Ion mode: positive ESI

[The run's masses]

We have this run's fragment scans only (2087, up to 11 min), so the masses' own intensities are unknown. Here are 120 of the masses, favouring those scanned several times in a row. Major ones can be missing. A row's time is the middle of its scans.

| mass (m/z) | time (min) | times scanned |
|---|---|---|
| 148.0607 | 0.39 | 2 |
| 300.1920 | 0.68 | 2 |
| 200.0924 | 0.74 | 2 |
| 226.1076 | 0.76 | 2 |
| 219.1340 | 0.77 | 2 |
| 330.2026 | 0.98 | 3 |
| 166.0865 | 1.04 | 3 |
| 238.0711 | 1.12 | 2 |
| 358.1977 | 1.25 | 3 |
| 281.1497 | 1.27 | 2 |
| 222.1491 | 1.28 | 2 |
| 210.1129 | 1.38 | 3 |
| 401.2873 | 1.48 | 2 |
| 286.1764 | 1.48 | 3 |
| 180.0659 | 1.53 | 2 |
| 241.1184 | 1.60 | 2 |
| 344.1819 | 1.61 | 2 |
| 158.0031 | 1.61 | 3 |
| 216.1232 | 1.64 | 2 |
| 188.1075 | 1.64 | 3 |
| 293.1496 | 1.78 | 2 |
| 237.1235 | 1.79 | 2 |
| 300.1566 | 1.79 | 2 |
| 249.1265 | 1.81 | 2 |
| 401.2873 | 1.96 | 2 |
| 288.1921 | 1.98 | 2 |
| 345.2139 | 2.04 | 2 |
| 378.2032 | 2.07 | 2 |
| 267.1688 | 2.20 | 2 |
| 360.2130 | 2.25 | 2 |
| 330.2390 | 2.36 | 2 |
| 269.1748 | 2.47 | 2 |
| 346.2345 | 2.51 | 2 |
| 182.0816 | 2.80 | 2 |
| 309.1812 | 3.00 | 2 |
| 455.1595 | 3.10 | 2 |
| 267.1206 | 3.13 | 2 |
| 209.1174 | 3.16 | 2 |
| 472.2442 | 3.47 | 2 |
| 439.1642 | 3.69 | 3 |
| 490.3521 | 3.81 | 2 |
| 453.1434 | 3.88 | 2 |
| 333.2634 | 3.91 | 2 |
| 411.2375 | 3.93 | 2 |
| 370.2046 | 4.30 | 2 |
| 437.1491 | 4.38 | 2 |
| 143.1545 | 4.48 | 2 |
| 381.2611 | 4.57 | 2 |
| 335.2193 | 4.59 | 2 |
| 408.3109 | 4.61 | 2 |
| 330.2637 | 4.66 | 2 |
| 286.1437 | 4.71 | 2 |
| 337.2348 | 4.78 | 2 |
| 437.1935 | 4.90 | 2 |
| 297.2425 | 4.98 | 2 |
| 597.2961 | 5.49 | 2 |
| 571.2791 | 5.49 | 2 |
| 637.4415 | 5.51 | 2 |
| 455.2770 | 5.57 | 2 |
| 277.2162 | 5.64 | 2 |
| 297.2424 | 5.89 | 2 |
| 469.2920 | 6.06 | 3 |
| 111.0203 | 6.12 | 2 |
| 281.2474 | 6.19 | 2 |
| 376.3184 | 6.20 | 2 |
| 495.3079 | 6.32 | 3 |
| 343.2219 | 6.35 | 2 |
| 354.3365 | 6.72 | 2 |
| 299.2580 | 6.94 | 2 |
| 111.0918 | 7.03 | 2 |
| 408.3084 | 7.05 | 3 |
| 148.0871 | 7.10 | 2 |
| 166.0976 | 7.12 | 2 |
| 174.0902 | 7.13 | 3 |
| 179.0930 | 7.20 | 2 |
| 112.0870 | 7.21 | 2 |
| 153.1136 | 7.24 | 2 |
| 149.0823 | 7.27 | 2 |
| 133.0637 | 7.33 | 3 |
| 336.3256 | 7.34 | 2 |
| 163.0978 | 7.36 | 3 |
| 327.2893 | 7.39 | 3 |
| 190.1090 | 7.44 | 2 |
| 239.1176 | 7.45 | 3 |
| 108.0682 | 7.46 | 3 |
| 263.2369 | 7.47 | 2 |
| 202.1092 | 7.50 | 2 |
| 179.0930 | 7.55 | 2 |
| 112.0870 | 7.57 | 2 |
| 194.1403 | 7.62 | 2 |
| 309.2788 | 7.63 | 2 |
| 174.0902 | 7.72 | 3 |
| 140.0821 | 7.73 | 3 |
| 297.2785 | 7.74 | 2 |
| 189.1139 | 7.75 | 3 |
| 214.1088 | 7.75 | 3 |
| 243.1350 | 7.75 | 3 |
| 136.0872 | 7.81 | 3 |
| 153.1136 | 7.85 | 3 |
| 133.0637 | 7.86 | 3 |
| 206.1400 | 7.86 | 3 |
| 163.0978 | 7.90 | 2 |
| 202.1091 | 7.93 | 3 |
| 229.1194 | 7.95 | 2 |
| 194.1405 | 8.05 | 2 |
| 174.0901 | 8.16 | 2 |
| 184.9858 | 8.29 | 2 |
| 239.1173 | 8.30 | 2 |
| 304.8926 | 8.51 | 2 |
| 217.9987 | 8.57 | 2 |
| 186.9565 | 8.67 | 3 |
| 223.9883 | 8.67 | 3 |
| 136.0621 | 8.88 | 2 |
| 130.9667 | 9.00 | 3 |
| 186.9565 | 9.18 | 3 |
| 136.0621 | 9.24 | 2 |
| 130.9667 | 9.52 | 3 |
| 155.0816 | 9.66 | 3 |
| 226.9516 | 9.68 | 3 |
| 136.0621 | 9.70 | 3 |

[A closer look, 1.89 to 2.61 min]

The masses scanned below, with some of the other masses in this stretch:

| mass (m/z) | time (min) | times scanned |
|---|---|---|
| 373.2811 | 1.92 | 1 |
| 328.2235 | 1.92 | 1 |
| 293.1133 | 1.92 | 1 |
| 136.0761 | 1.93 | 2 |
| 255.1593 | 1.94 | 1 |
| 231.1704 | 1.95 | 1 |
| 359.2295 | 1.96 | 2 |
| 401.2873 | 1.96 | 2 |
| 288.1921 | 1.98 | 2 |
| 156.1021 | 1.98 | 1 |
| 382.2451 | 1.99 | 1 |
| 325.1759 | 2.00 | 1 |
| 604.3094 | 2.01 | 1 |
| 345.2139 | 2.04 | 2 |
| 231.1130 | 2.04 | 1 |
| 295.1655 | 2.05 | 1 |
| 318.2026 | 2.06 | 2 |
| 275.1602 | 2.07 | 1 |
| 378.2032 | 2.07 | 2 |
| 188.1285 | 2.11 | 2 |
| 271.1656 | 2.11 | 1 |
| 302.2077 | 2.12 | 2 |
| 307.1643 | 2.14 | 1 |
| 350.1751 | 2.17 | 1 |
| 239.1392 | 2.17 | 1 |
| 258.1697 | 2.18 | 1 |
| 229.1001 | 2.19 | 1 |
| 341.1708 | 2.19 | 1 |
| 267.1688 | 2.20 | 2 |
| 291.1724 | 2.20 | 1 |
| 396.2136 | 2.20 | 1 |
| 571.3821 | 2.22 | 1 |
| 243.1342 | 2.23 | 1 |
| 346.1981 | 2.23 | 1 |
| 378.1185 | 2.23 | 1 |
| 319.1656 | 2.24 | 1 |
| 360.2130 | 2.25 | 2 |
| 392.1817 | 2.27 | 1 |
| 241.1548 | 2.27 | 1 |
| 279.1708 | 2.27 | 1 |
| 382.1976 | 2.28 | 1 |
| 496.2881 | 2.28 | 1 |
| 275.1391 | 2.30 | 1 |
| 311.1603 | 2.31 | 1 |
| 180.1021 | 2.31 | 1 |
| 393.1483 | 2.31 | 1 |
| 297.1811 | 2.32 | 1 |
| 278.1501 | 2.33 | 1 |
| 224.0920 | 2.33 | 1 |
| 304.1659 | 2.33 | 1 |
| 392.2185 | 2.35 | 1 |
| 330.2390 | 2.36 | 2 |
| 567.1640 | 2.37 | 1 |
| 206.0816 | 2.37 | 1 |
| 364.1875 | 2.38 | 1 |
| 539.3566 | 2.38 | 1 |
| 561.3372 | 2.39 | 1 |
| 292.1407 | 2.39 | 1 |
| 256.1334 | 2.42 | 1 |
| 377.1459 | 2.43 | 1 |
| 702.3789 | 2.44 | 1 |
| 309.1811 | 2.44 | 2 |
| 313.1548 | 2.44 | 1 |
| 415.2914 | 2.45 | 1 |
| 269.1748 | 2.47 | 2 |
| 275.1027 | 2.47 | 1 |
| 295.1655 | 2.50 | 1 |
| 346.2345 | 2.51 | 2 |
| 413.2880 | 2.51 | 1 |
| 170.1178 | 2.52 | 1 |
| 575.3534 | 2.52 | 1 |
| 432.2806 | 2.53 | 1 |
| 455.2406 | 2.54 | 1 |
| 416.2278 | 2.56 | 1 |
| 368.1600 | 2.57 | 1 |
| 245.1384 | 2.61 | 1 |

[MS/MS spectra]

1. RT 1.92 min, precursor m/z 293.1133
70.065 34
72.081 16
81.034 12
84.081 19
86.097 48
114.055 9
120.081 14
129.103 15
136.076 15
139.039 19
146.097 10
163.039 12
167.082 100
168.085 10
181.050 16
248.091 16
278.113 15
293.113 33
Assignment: C14H17N2O5+; most likely C14H16N2O5 as [M+H]+. No structure assigned.
Assigned peaks: 70.065 = C4H8N+; 72.081 = C4H10N+; 81.034 = C5H5O+; 84.081 = C5H10N+; 86.097 = C5H12N+; 114.055 = C5H8NO2+; 120.081 = C8H10N+; 129.103 = C6H13N2O+; 136.076 = C8H10NO+; 139.039 = C7H7O3+; 146.097 = C10H12N+; 163.039 = C9H7O3+; 167.082 = C8H11N2O2+; 181.050 = C9H9O4+; 248.091 = C13H14NO4+ loss of CH3NO; 293.113 = C14H17N2O5+ precursor

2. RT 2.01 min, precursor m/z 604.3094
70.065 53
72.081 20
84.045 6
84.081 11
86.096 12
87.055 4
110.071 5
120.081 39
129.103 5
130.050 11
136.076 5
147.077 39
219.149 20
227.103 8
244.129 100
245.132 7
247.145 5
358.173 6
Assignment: Tentative composition C28H42N7O8+.
Assigned peaks: 70.065 = C4H8N+; 72.081 = C4H10N+; 84.045 = C4H6NO+; 84.081 = C5H10N+; 86.096 = C5H12N+; 87.055 = C3H7N2O+; 110.071 = C5H8N3+; 120.081 = C8H10N+; 129.103 = C6H13N2O+; 130.050 = C5H8NO3+; 136.076 = C8H10NO+; 147.077 = C5H11N2O3+; 219.149 = C13H19N2O+; 227.103 = C10H15N2O4+; 244.129 = C10H18N3O4+; 247.145 = C14H19N2O2+; 358.173 = C14H24N5O6+
Chance of each structure for C28H41N7O8 [M+H]+: CCC(C)C(NC(=O)CNC(=O)C(Cc1ccccc1)NC(N)=O)C(=O)N1CCCC1C(=O)NC(CCC(N)=O)C(=O)O (in silico) 10%; something else 90%

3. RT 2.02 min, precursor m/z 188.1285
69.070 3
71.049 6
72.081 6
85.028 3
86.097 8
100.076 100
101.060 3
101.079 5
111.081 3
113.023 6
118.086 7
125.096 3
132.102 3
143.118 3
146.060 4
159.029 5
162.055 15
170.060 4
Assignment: Ion formula C9H18NO3+; adduct and structure open.
Assigned peaks: 71.049 = C4H7O+; 72.081 = C4H10N+; 86.097 = C5H12N+; 100.076 = C5H10NO+ loss of C4H8O2; 118.086 = C5H12NO2+ loss of C4H6O

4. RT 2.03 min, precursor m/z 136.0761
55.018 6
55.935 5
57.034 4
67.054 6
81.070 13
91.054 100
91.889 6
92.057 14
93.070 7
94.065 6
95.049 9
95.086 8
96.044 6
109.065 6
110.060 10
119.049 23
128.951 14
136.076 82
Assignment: Ion formula C8H10NO+; adduct and structure open.
Assigned peaks: 55.018 = C3H3O+ loss of C5H7N; 67.054 = C5H7+ loss of C3H3NO; 81.070 = C6H9+ loss of C2HNO; 91.054 = C7H7+ loss of CH3NO; 93.070 = C7H9+ loss of HNCO; 94.065 = C6H8N+ loss of C2H2O; 95.049 = C6H7O+ loss of C2H3N; 96.044 = C5H6NO+ loss of C3H4; 109.065 = C7H9O+ loss of HCN; 110.060 = C6H8NO+ loss of C2H2; 119.049 = C8H7O+ loss of NH3; 136.076 = C8H10NO+ precursor

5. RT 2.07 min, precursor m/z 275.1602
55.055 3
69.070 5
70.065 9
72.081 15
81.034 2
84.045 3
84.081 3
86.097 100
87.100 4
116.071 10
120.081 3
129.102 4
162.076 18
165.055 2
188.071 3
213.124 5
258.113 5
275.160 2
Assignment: Level 3: related to the [M+H]+ ion of Leu-Glu, CC(C)CC(N)C(=O)NC(CCC(=O)O)C(=O)O, with +CH2 (+14.0157 Da). Ion C12H23N2O5+, neutral C12H22N2O5. Likely change: one more CH2 (methylated form or homolog). Treat the relationship as a lead only.
Assigned peaks: 69.070 = C5H9+; 70.065 = C4H8N+; 72.081 = C4H10N+; 84.045 = C4H6NO+; 84.081 = C5H10N+; 86.097 = C5H12N+; 116.071 = C5H10NO2+; 129.102 = C6H13N2O+; 162.076 = C6H12NO4+; 275.160 = C12H23N2O5+ precursor

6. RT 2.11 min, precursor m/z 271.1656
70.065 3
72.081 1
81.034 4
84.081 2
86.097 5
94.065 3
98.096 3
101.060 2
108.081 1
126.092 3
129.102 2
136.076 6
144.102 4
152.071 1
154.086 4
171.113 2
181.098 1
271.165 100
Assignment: Tentative composition C13H23N2O4+.
Assigned peaks: 70.065 = C4H8N+; 72.081 = C4H10N+; 81.034 = C5H5O+; 84.081 = C5H10N+; 86.097 = C5H12N+; 94.065 = C6H8N+; 98.096 = C6H12N+; 101.060 = C5H9O2+; 108.081 = C7H10N+; 126.092 = C7H12NO+; 129.102 = C6H13N2O+; 136.076 = C8H10NO+; 144.102 = C7H14NO2+; 152.071 = C8H10NO2+; 154.086 = C8H12NO2+; 171.113 = C8H15N2O2+; 181.098 = C9H13N2O2+ loss of C4H10O2; 271.165 = C13H23N2O4+ precursor

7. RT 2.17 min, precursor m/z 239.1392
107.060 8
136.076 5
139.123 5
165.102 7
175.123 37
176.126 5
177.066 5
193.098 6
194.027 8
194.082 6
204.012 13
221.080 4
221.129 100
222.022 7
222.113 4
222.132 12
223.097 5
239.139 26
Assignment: Ion formula C12H19N2O3+; adduct and structure open.
Assigned peaks: 107.060 = C6H7N2+; 136.076 = C8H10NO+; 139.123 = C8H15N2+; 165.102 = C9H13N2O+ loss of C3H6O2; 175.123 = C11H15N2+ loss of CH2O2 + H2O; 177.066 = C9H9N2O2+; 193.098 = C10H13N2O2+ loss of C2H6O; 194.082 = C10H12NO3+ loss of C2H7N; 221.129 = C12H17N2O2+ loss of H2O; 222.113 = C12H16NO3+ loss of NH3; 239.139 = C12H19N2O3+ precursor

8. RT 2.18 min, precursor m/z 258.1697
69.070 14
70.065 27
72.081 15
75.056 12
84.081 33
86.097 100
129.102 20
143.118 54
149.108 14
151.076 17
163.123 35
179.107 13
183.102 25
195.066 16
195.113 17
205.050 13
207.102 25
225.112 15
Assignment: Tentative composition C13H24NO4+. Likely class: Carboxylic acids and derivatives.
Assigned peaks: 69.070 = C5H9+; 70.065 = C4H8N+; 72.081 = C4H10N+; 84.081 = C5H10N+; 86.097 = C5H12N+; 179.107 = C11H15O2+; 183.102 = C10H15O3+ loss of C3H9NO

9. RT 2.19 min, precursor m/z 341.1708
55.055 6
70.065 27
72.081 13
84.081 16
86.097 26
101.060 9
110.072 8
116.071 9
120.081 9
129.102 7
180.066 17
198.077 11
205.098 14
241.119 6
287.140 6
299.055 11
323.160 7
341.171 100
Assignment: C16H25N2O6+; most likely C16H24N2O6 as [M+H]+. No structure assigned.
Assigned peaks: 55.055 = C4H7+; 70.065 = C4H8N+; 72.081 = C4H10N+; 84.081 = C5H10N+; 86.097 = C5H12N+; 101.060 = C5H9O2+; 116.071 = C5H10NO2+; 120.081 = C8H10N+; 129.102 = C6H13N2O+; 180.066 = C9H10NO3+; 198.077 = C9H12NO4+; 205.098 = C11H13N2O2+; 241.119 = C11H17N2O4+; 287.140 = C16H19N2O3+ loss of 3 H2O; 323.160 = C16H23N2O5+ loss of H2O; 341.171 = C16H25N2O6+ precursor

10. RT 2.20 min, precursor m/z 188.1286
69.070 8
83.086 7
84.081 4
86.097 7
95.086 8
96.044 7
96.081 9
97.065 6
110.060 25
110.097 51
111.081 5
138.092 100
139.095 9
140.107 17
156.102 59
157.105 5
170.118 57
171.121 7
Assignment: C9H18NO3+; most likely C9H17NO3 as [M+H]+. No structure assigned.
Assigned peaks: 69.070 = C5H9+; 83.086 = C6H11+; 86.097 = C5H12N+; 95.086 = C7H11+ loss of C2H7NO3; 96.044 = C5H6NO+; 96.081 = C6H10N+ loss of C3H8O3; 97.065 = C6H9O+ loss of C3H9NO2; 110.060 = C6H8NO+; 110.097 = C7H12N+ loss of C2H6O3; 111.081 = C7H11O+ loss of C2H7NO2; 138.092 = C8H12NO+; 140.107 = C8H14NO+ loss of CH4O2; 156.102 = C8H14NO2+ loss of CH4O; 170.118 = C9H16NO2+ loss of H2O

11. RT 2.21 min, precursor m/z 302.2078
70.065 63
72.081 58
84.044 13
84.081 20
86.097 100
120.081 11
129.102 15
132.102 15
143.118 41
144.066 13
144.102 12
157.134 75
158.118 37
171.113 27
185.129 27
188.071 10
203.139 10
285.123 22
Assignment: C14H28N3O4+; most likely C14H27N3O4 as [M+H]+. No structure assigned.
Assigned peaks: 70.065 = C4H8N+; 72.081 = C4H10N+; 84.044 = C4H6NO+; 84.081 = C5H10N+; 86.097 = C5H12N+; 120.081 = C8H10N+; 129.102 = C6H13N2O+; 132.102 = C6H14NO2+; 143.118 = C7H15N2O+; 144.066 = C6H10NO3+; 144.102 = C7H14NO2+; 157.134 = C8H17N2O+; 158.118 = C8H16NO2+; 171.113 = C8H15N2O2+; 185.129 = C9H17N2O2+; 203.139 = C9H19N2O3+ loss of C5H9NO
Chance of each structure for C14H27N3O4 [M+H]+: Ala-Ile-Val, CCC(C)C(NC(=O)C(C)N)C(=O)NC(C(=O)O)C(C)C 8%; Ala-Val-Ile, CCC(C)C(NC(=O)C(NC(=O)C(C)N)C(C)C)C(=O)O 7%; something else 85%

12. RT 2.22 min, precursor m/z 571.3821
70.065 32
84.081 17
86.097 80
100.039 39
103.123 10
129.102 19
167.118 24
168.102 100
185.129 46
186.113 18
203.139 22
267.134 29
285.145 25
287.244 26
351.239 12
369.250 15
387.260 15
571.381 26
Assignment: Likely NCCCCCNC(=O)CCC(=O)NCCCCCNC(=O)CCC(=O)NCCCCCNC(=O)CCC(=O)O (C27H50N6O7, [M+H]+). Likely class: Fatty Acyls.
Assigned peaks: 70.065 = C4H8N+; 84.081 = C5H10N+; 86.097 = C5H12N+ (*CCCCCN); 100.039 = C4H6NO2+; 103.123 = C5H15N2+ (*NCCCCCN); 129.102 = C6H13N2O+ (*C(=O)NCCCCCN); 167.118 = C9H15N2O+; 168.102 = C9H14NO2+; 185.129 = C9H17N2O2+ (*C(=O)CCC(=O)NCCCCCN); 186.113 = C9H16NO3+ (*CCCCCNC(=O)CCC(=O)O); 203.139 = C9H19N2O3+ (*NCCCCCNC(=O)CCC(=O)O); 267.134 = C13H19N2O4+; 285.145 = C13H21N2O5+ (*C(=O)CCC(=O)NCCCCCNC(=O)CCC(=O)O); 287.244 = C14H31N4O2+ (*NCCCCCNC(=O)CCC(=O)NCCCCCN); 369.250 = C18H33N4O4+ (*C(=O)CCC(=O)NCCCCCNC(=O)CCC(=O)NCCCCCN); 387.260 = C18H35N4O5+ (*NCCCCCNC(=O)CCC(=O)NCCCCCNC(=O)CCC(=O)O); 571.381 = C27H51N6O7+ precursor
Chance of each structure for C27H50N6O7 [M+H]+: NCCCCCNC(=O)CCC(=O)NCCCCCNC(=O)CCC(=O)NCCCCCNC(=O)CCC(=O)O 72%; something else 28%

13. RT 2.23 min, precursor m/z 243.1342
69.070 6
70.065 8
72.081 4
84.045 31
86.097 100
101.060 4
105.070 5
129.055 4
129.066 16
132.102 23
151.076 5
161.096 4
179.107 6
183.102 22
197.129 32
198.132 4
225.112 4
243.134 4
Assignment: Ion formula C11H19N2O4+; adduct and structure open. Likely class: Carboxylic acids and derivatives.
Assigned peaks: 69.070 = C5H9+; 70.065 = C4H8N+; 84.045 = C4H6NO+; 86.097 = C5H12N+; 101.060 = C5H9O2+; 105.070 = C8H9+; 129.066 = C5H9N2O2+; 132.102 = C6H14NO2+; 151.076 = C9H11O2+ loss of C2H8N2O2; 183.102 = C10H15O3+ loss of CH4N2O; 197.129 = C10H17N2O2+ loss of CH2O2; 243.134 = C11H19N2O4+ precursor

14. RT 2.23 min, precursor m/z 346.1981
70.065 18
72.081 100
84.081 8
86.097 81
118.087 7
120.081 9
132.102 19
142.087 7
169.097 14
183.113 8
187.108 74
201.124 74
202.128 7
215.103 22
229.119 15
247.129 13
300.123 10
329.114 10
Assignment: C15H28N3O6+; most likely C15H27N3O6 as [M+H]+. No structure assigned. Likely class: Polypeptides.
Assigned peaks: 70.065 = C4H8N+; 72.081 = C4H10N+; 84.081 = C5H10N+; 86.097 = C5H12N+; 118.087 = C5H12NO2+; 120.081 = C8H10N+; 132.102 = C6H14NO2+; 142.087 = C7H12NO2+; 169.097 = C8H13N2O2+; 183.113 = C9H15N2O2+; 187.108 = C8H15N2O3+; 201.124 = C9H17N2O3+; 215.103 = C9H15N2O4+; 229.119 = C10H17N2O4+; 247.129 = C10H19N2O5+ loss of C5H9NO
Chance of each structure for C15H27N3O6 [M+H]+: Val-Asp-Ile, CCC(C)C(NC(=O)C(CC(=O)O)NC(=O)C(N)C(C)C)C(=O)O 9%; Val-Asp-Leu, CC(C)CC(NC(=O)C(CC(=O)O)NC(=O)C(N)C(C)C)C(=O)O 7%; something else 84%

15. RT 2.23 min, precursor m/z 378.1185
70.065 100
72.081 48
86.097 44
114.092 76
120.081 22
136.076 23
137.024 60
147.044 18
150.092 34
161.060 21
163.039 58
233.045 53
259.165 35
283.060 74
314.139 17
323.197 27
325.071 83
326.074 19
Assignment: Ion formula C18H20NO8+; adduct and structure open.
Assigned peaks: 137.024 = C7H5O3+; 147.044 = C9H7O2+; 150.092 = C9H12NO+; 161.060 = C10H9O2+; 163.039 = C9H7O3+; 233.045 = C12H9O5+; 283.060 = C16H11O5+; 325.071 = C18H13O6+ loss of 2 H2O + NH3

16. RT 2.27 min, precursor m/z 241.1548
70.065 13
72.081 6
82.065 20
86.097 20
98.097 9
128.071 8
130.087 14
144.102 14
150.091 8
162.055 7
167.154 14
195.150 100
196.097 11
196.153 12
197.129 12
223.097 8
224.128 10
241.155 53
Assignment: C12H21N2O3+; most likely C12H20N2O3 as [M+H]+. No structure assigned. Likely class: Carboxylic acids and derivatives.
Assigned peaks: 70.065 = C4H8N+; 72.081 = C4H10N+; 82.065 = C5H8N+; 86.097 = C5H12N+; 98.097 = C6H12N+; 128.071 = C6H10NO2+; 130.087 = C6H12NO2+; 144.102 = C7H14NO2+ loss of C5H7NO; 150.091 = C9H12NO+ loss of C3H9NO2; 167.154 = C10H19N2+ loss of C2H2O3; 195.150 = C11H19N2O+ loss of CH2O2; 196.097 = C10H14NO3+ loss of C2H7N; 197.129 = C10H17N2O2+ loss of C2H4O; 224.128 = C12H18NO3+ loss of NH3; 241.155 = C12H21N2O3+ precursor
Chance of each structure for C12H20N2O3 [M+H]+: CCC(C)C(NC(=O)C1CCC=CN1)C(=O)O (in silico) 13%; something else 87%

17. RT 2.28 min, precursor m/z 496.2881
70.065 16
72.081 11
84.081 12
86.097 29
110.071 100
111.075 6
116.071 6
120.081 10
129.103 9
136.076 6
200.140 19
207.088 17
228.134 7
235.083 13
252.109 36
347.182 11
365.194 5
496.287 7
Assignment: C22H38N7O6+; most likely C22H37N7O6 as [M+H]+. No structure assigned.
Assigned peaks: 70.065 = C4H8N+; 72.081 = C4H10N+; 84.081 = C5H10N+; 86.097 = C5H12N+; 110.071 = C5H8N3+; 116.071 = C5H10NO2+; 120.081 = C8H10N+; 129.103 = C6H13N2O+; 136.076 = C8H10NO+; 200.140 = C9H18N3O2+; 207.088 = C9H11N4O2+; 228.134 = C10H18N3O3+; 235.083 = C10H11N4O3+; 252.109 = C10H14N5O3+; 347.182 = C16H23N6O3+; 365.194 = C16H25N6O4+; 496.287 = C22H38N7O6+ precursor

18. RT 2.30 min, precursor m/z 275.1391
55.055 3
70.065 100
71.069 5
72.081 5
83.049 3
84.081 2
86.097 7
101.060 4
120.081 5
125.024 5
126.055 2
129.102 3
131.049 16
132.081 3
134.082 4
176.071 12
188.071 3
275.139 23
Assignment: C15H19N2O3+; most likely C15H18N2O3 as [M+H]+. No structure assigned.
Assigned peaks: 70.065 = C4H8N+; 72.081 = C4H10N+; 86.097 = C5H12N+; 101.060 = C5H9O2+; 120.081 = C8H10N+; 125.024 = C6H5O3+; 131.049 = C9H7O+; 176.071 = C10H10NO2+ loss of C5H9NO; 275.139 = C15H19N2O3+ precursor
Chance of each structure for C15H18N2O3 [M+H]+: O=C(O)C1Cc2ccccc2CN1C(=O)C1CCCN1 18%; O=C(O)C1Cc2ccccc2C(C(=O)C2CCCN2)N1 (in silico) 7%; something else 75%

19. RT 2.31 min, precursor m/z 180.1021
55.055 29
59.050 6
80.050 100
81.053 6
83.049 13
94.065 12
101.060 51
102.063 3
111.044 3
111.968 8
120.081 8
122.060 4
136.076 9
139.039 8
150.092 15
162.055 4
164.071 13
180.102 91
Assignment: Ion formula C10H14NO2+; adduct and structure open.
Assigned peaks: 55.055 = C4H7+; 59.050 = C3H7O+; 80.050 = C5H6N+; 83.049 = C5H7O+ loss of C5H7NO; 94.065 = C6H8N+ loss of C4H6O2; 101.060 = C5H9O2+ loss of C5H5N; 120.081 = C8H10N+ loss of C2H4O2; 122.060 = C7H8NO+ loss of C3H6O; 136.076 = C8H10NO+ loss of C2H4O; 150.092 = C9H12NO+ loss of CH2O; 164.071 = C9H10NO2+ loss of CH4; 180.102 = C10H14NO2+ precursor

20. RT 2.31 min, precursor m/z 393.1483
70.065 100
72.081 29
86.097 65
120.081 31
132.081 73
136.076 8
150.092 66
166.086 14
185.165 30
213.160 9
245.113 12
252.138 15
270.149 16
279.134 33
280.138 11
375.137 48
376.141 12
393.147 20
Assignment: Precursor loses H2O to 375.137. Fragments with one fitting formula: 150.092 C9H12NO+, 136.076 C8H10NO+, 132.081 C9H10N+, 120.081 C8H10N+, 86.097 C5H12N+, 72.081 C4H10N+, 70.065 C4H8N+. Commonly read as 120.081 (phenylalanine immonium), 86.097 (leucine or isoleucine immonium), 70.065 (proline immonium), though other structures fit. Ranked ion formulas (unconfirmed): C19H25N2O5S+ 0.45. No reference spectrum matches.

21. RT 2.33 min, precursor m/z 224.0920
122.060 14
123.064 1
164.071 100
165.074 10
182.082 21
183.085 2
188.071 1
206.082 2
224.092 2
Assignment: Ion formula C11H14NO4+; adduct and structure open. Likely class: Phenylpropanoic acids.
Assigned peaks: 122.060 = C7H8NO+; 164.071 = C9H10NO2+ loss of C2H4O2; 182.082 = C9H12NO3+ loss of C2H2O; 224.092 = C11H14NO4+ precursor

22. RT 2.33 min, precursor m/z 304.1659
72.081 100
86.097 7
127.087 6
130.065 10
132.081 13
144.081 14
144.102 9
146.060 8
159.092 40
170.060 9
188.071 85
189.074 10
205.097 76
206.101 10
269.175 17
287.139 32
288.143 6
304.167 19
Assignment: Tentative: Val-trp (C16H21N3O3, [M+H]+), C(C)(C)C(N)C(=O)NC(Cc1c[nH]c2ccccc12)C(=O)O, or a close isomer.
Assigned peaks: 72.081 = C4H10N+; 86.097 = C5H12N+; 127.087 = C6H11N2O+; 130.065 = C9H8N+; 132.081 = C9H10N+; 144.081 = C10H10N+; 144.102 = C7H14NO2+; 146.060 = C9H8NO+; 159.092 = C10H11N2+; 170.060 = C11H8NO+; 188.071 = C11H10NO2+; 205.097 = C11H13N2O2+ loss of C5H9NO; 287.139 = C16H19N2O3+ loss of NH3; 304.167 = C16H22N3O3+ precursor

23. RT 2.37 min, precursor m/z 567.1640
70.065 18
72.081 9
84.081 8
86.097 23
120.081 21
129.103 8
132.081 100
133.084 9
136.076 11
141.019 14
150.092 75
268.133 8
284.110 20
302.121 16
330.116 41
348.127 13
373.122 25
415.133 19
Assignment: Fragments with one fitting formula: 150.092 C9H12NO+, 141.019 C6H5O4+, 136.076 C8H10NO+, 132.081 C9H10N+, 129.103 C6H13N2O+, 120.081 C8H10N+, 86.097 C5H12N+, 84.081 C5H10N+, 72.081 C4H10N+, 70.065 C4H8N+. Commonly read as 120.081 (phenylalanine immonium), 86.097 (leucine or isoleucine immonium), 70.065 (proline immonium), though other structures fit. No confident formula. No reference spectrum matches.

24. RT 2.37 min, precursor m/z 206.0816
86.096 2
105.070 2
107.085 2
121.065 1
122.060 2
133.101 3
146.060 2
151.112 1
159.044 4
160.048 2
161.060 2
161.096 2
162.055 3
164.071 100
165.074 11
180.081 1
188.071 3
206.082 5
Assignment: Tentative composition C11H12NO3+. Another ion of the same compound would help confirm this.
Assigned peaks: 164.071 = C9H10NO2+ loss of C2H2O; 206.082 = C11H12NO3+ precursor

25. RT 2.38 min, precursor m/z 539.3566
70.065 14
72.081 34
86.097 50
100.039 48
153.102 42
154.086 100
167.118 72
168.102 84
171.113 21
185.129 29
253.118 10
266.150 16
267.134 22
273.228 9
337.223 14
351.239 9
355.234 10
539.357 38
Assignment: C26H47N6O6+; most likely C26H46N6O6 as [M+H]+. No structure assigned. Likely class: Lactams.
Assigned peaks: 70.065 = C4H8N+; 72.081 = C4H10N+; 86.097 = C5H12N+; 100.039 = C4H6NO2+; 153.102 = C8H13N2O+; 154.086 = C8H12NO2+; 167.118 = C9H15N2O+; 168.102 = C9H14NO2+; 171.113 = C8H15N2O2+; 185.129 = C9H17N2O2+; 253.118 = C12H17N2O4+; 266.150 = C13H20N3O3+; 267.134 = C13H19N2O4+; 273.228 = C13H29N4O2+; 337.223 = C17H29N4O3+; 351.239 = C18H31N4O3+; 355.234 = C17H31N4O4+; 539.357 = C26H47N6O6+ precursor
Chance of each structure for C26H46N6O6 [M+H]+: O=C1CCC(=O)NCCCCCNC(=O)CCC(=O)NCCCCNC(=O)CCC(=O)NCCCCCN1 (in silico) 19%; something else 81%

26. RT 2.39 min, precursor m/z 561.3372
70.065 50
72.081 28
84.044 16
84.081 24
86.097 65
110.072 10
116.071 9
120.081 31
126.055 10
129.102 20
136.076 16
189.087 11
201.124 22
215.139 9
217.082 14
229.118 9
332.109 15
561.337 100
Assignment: Comes out with scan 25, and the two masses fit one molecule, C26H46N6O6, as [M+H]+ there and [M+Na]+ here. So this ion is probably C26H46N6NaO6+.
Assigned peaks: 70.065 = C4H8N+; 72.081 = C4H10N+; 84.044 = C4H6NO+; 84.081 = C5H10N+; 86.097 = C5H12N+; 110.072 = C5H8N3+; 116.071 = C5H10NO2+; 120.081 = C8H10N+; 126.055 = C6H8NO2+; 129.102 = C6H13N2O+; 136.076 = C8H10NO+; 189.087 = C7H13N2O4+; 201.124 = C9H17N2O3+; 215.139 = C10H19N2O3+; 332.109 = C13H17N4NaO5+•; 561.337 = C26H46N6NaO6+ precursor

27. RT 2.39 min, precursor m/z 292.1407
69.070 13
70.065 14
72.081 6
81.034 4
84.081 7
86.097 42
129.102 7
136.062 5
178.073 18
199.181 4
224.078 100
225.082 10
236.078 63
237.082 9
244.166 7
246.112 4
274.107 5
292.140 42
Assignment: Precursor loses C4H8 to 236.078, C5H8 to 224.078. Fragments with one fitting formula: 129.102 C6H13N2O+, 86.097 C5H12N+, 84.081 C5H10N+, 72.081 C4H10N+, 70.065 C4H8N+, 69.070 C5H9+. Commonly read as 86.097 (leucine or isoleucine immonium), though other structures fit. Ranked ion formulas (unconfirmed): C13H18N5O3+ 0.45. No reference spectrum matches.

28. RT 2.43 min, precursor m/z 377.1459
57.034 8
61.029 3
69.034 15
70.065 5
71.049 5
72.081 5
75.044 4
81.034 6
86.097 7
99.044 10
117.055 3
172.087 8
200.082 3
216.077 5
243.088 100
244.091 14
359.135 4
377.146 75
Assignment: Riboflavin, C17H20N4O6, [M+H]+, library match (level 2). SMILES Cc1cc2nc3c(=O)[nH]c(=O)nc-3n(CC(O)C(O)C(O)CO)c2cc1C.
Assigned peaks: 57.034 = C3H5O+; 61.029 = C2H5O2+; 69.034 = C4H5O+; 71.049 = C4H7O+; 75.044 = C3H7O2+; 81.034 = C5H5O+; 99.044 = C5H7O2+; 117.055 = C5H9O3+; 172.087 = C10H10N3+; 200.082 = C11H10N3O+; 216.077 = C11H10N3O2+; 243.088 = C12H11N4O2+ (*n1c2nc(=O)[nH]c(=O)c-2nc2cc(C)c(C)cc21); 359.135 = C17H19N4O5+ loss of H2O; 377.146 = C17H21N4O6+ precursor

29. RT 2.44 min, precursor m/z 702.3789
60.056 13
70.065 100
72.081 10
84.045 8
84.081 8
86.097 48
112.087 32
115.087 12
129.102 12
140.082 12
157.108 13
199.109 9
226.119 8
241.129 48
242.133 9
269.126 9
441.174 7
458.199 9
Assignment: Fragments with one fitting formula: 157.108 C6H13N4O+, 140.082 C6H10N3O+, 129.102 C6H13N2O+, 115.087 C5H11N2O+, 112.087 C5H10N3+, 86.097 C5H12N+, 84.081 C5H10N+, 84.045 C4H6NO+, 72.081 C4H10N+, 70.065 C4H8N+. Commonly read as 86.097 (leucine or isoleucine immonium), 70.065 (proline immonium), though other structures fit. Ranked ion formulas (unconfirmed): C38H49FN7O5+ 0.18. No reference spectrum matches.

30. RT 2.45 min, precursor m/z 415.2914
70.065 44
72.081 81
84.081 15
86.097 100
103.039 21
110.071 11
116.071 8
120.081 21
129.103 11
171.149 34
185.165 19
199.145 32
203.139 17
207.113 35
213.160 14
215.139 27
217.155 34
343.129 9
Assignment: C20H39N4O5+; most likely C20H38N4O5 as [M+H]+. No structure assigned.
Assigned peaks: 70.065 = C4H8N+; 72.081 = C4H10N+; 84.081 = C5H10N+; 86.097 = C5H12N+; 103.039 = C4H7O3+; 110.071 = C5H8N3+; 116.071 = C5H10NO2+; 120.081 = C8H10N+; 129.103 = C6H13N2O+; 171.149 = C9H19N2O+; 185.165 = C10H21N2O+; 199.145 = C10H19N2O2+; 203.139 = C9H19N2O3+; 207.113 = C11H15N2O2+; 213.160 = C11H21N2O2+; 215.139 = C10H19N2O3+; 217.155 = C10H21N2O3+

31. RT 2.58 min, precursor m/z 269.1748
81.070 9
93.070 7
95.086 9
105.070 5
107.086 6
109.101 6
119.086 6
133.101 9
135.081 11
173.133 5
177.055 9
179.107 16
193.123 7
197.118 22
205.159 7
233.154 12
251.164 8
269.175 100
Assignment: Formula only (level 4): ion C15H25O4+; adduct uncertain.
Assigned peaks: 81.070 = C6H9+; 93.070 = C7H9+; 95.086 = C7H11+; 105.070 = C8H9+; 107.086 = C8H11+; 109.101 = C8H13+; 119.086 = C9H11+; 133.101 = C10H13+; 135.081 = C9H11O+; 173.133 = C13H17+; 179.107 = C11H15O2+ loss of C4H10O2; 193.123 = C12H17O2+ loss of C3H8O2; 197.118 = C11H17O3+ loss of C4H8O; 205.159 = C14H21O+ loss of CH2O2 + H2O; 233.154 = C15H21O2+ loss of 2 H2O; 251.164 = C15H23O3+ loss of H2O; 269.175 = C15H25O4+ precursor

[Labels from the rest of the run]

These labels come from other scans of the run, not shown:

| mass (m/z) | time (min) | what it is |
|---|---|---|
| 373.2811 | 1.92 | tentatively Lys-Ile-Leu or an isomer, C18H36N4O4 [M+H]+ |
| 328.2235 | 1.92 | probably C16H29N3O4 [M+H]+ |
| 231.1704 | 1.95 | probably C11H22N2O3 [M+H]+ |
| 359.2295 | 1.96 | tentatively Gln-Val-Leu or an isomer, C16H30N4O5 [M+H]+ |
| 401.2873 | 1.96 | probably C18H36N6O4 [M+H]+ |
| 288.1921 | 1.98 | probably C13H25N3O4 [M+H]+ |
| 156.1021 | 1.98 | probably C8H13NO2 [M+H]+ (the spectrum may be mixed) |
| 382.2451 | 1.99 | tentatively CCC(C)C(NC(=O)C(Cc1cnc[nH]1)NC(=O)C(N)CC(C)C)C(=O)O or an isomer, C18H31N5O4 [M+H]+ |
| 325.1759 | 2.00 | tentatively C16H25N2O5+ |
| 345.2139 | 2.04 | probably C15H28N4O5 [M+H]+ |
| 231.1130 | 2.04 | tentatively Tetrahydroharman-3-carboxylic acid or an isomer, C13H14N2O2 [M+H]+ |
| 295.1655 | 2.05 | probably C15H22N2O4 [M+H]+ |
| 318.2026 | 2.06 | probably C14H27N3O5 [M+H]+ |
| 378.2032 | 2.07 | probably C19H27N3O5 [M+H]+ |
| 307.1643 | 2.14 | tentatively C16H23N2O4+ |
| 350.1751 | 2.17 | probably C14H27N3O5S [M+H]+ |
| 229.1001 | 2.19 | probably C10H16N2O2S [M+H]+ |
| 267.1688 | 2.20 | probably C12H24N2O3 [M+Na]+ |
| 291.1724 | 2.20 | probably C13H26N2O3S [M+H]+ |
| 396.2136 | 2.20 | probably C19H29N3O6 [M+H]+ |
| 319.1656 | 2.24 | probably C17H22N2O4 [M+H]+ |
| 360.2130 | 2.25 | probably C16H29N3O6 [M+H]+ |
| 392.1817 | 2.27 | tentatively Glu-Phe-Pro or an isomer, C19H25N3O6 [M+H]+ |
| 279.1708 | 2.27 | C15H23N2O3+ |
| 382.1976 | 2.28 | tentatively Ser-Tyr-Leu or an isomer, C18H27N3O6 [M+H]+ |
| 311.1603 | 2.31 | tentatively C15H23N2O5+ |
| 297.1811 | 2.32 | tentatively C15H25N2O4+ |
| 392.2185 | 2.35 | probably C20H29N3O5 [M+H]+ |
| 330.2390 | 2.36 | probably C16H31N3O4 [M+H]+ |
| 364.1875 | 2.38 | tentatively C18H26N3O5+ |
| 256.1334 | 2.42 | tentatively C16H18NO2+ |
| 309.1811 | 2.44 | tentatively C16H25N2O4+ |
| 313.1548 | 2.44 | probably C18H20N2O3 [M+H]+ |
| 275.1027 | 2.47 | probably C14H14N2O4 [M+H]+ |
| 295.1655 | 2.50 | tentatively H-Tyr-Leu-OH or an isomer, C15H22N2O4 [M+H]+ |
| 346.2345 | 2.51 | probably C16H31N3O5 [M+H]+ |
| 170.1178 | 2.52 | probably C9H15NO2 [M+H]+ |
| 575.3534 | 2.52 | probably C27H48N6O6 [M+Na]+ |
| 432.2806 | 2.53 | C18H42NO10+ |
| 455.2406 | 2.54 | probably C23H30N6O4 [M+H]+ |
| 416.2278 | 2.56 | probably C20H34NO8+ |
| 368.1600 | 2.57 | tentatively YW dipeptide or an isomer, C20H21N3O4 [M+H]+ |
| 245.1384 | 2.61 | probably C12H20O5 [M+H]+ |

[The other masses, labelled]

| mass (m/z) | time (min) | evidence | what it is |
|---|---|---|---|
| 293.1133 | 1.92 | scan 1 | probably C14H16N2O5 [M+H]+ |
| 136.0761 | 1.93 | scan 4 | C8H10NO+ |
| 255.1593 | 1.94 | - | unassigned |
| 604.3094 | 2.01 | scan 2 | tentatively C28H42N7O8+ |
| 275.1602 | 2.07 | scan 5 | probably C12H22N2O5 [M+H]+ |
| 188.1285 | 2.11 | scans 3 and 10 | probably C9H17NO3 [M+H]+ |
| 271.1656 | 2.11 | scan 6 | tentatively C13H23N2O4+ |
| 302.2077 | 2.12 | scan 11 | probably C14H27N3O4 [M+H]+ |
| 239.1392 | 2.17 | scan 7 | C12H19N2O3+ |
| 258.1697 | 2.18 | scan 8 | tentatively C13H24NO4+ |
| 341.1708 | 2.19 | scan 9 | probably C16H24N2O6 [M+H]+ |
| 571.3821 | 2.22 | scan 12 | likely NCCCCCNC(=O)CCC(=O)NCCCCCNC(=O)CCC(=O)NCCCCCNC(=O)CCC(=O)O, C27H50N6O7 [M+H]+, usually a lab contaminant |
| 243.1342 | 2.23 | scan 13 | C11H19N2O4+ |
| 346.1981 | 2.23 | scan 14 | probably C15H27N3O6 [M+H]+ |
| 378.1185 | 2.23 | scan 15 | C18H20NO8+ |
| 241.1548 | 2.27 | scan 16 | probably C12H20N2O3 [M+H]+ |
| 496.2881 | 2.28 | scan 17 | probably C22H37N7O6 [M+H]+ |
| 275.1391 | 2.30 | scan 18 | probably C15H18N2O3 [M+H]+ |
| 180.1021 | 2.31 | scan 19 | C10H14NO2+ |
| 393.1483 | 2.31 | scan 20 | unassigned |
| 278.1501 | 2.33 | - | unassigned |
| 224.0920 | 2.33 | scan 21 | C11H14NO4+ |
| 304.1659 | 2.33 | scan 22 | tentatively Val-trp or an isomer, C16H21N3O3 [M+H]+ |
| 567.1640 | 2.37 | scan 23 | unassigned |
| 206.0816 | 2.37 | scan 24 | tentatively C11H12NO3+ |
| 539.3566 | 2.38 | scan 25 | probably C26H46N6O6 [M+H]+ |
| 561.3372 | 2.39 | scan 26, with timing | probably [M+Na]+ of the molecule that gives 539.3566 (C26H46N6O6) |
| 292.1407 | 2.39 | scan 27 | unassigned |
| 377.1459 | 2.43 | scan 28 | putatively Riboflavin, C17H20N4O6 [M+H]+ |
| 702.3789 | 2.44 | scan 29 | unassigned |
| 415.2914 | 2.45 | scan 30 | probably C20H38N4O5 [M+H]+ |
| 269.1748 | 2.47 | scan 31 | C15H25O4+ |
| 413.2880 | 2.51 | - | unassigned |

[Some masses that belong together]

- At 2.38 min, 2 masses probably come from one molecule, C26H46N6O6: 539.3566 [M+H]+ and 561.3372 [M+Na]+.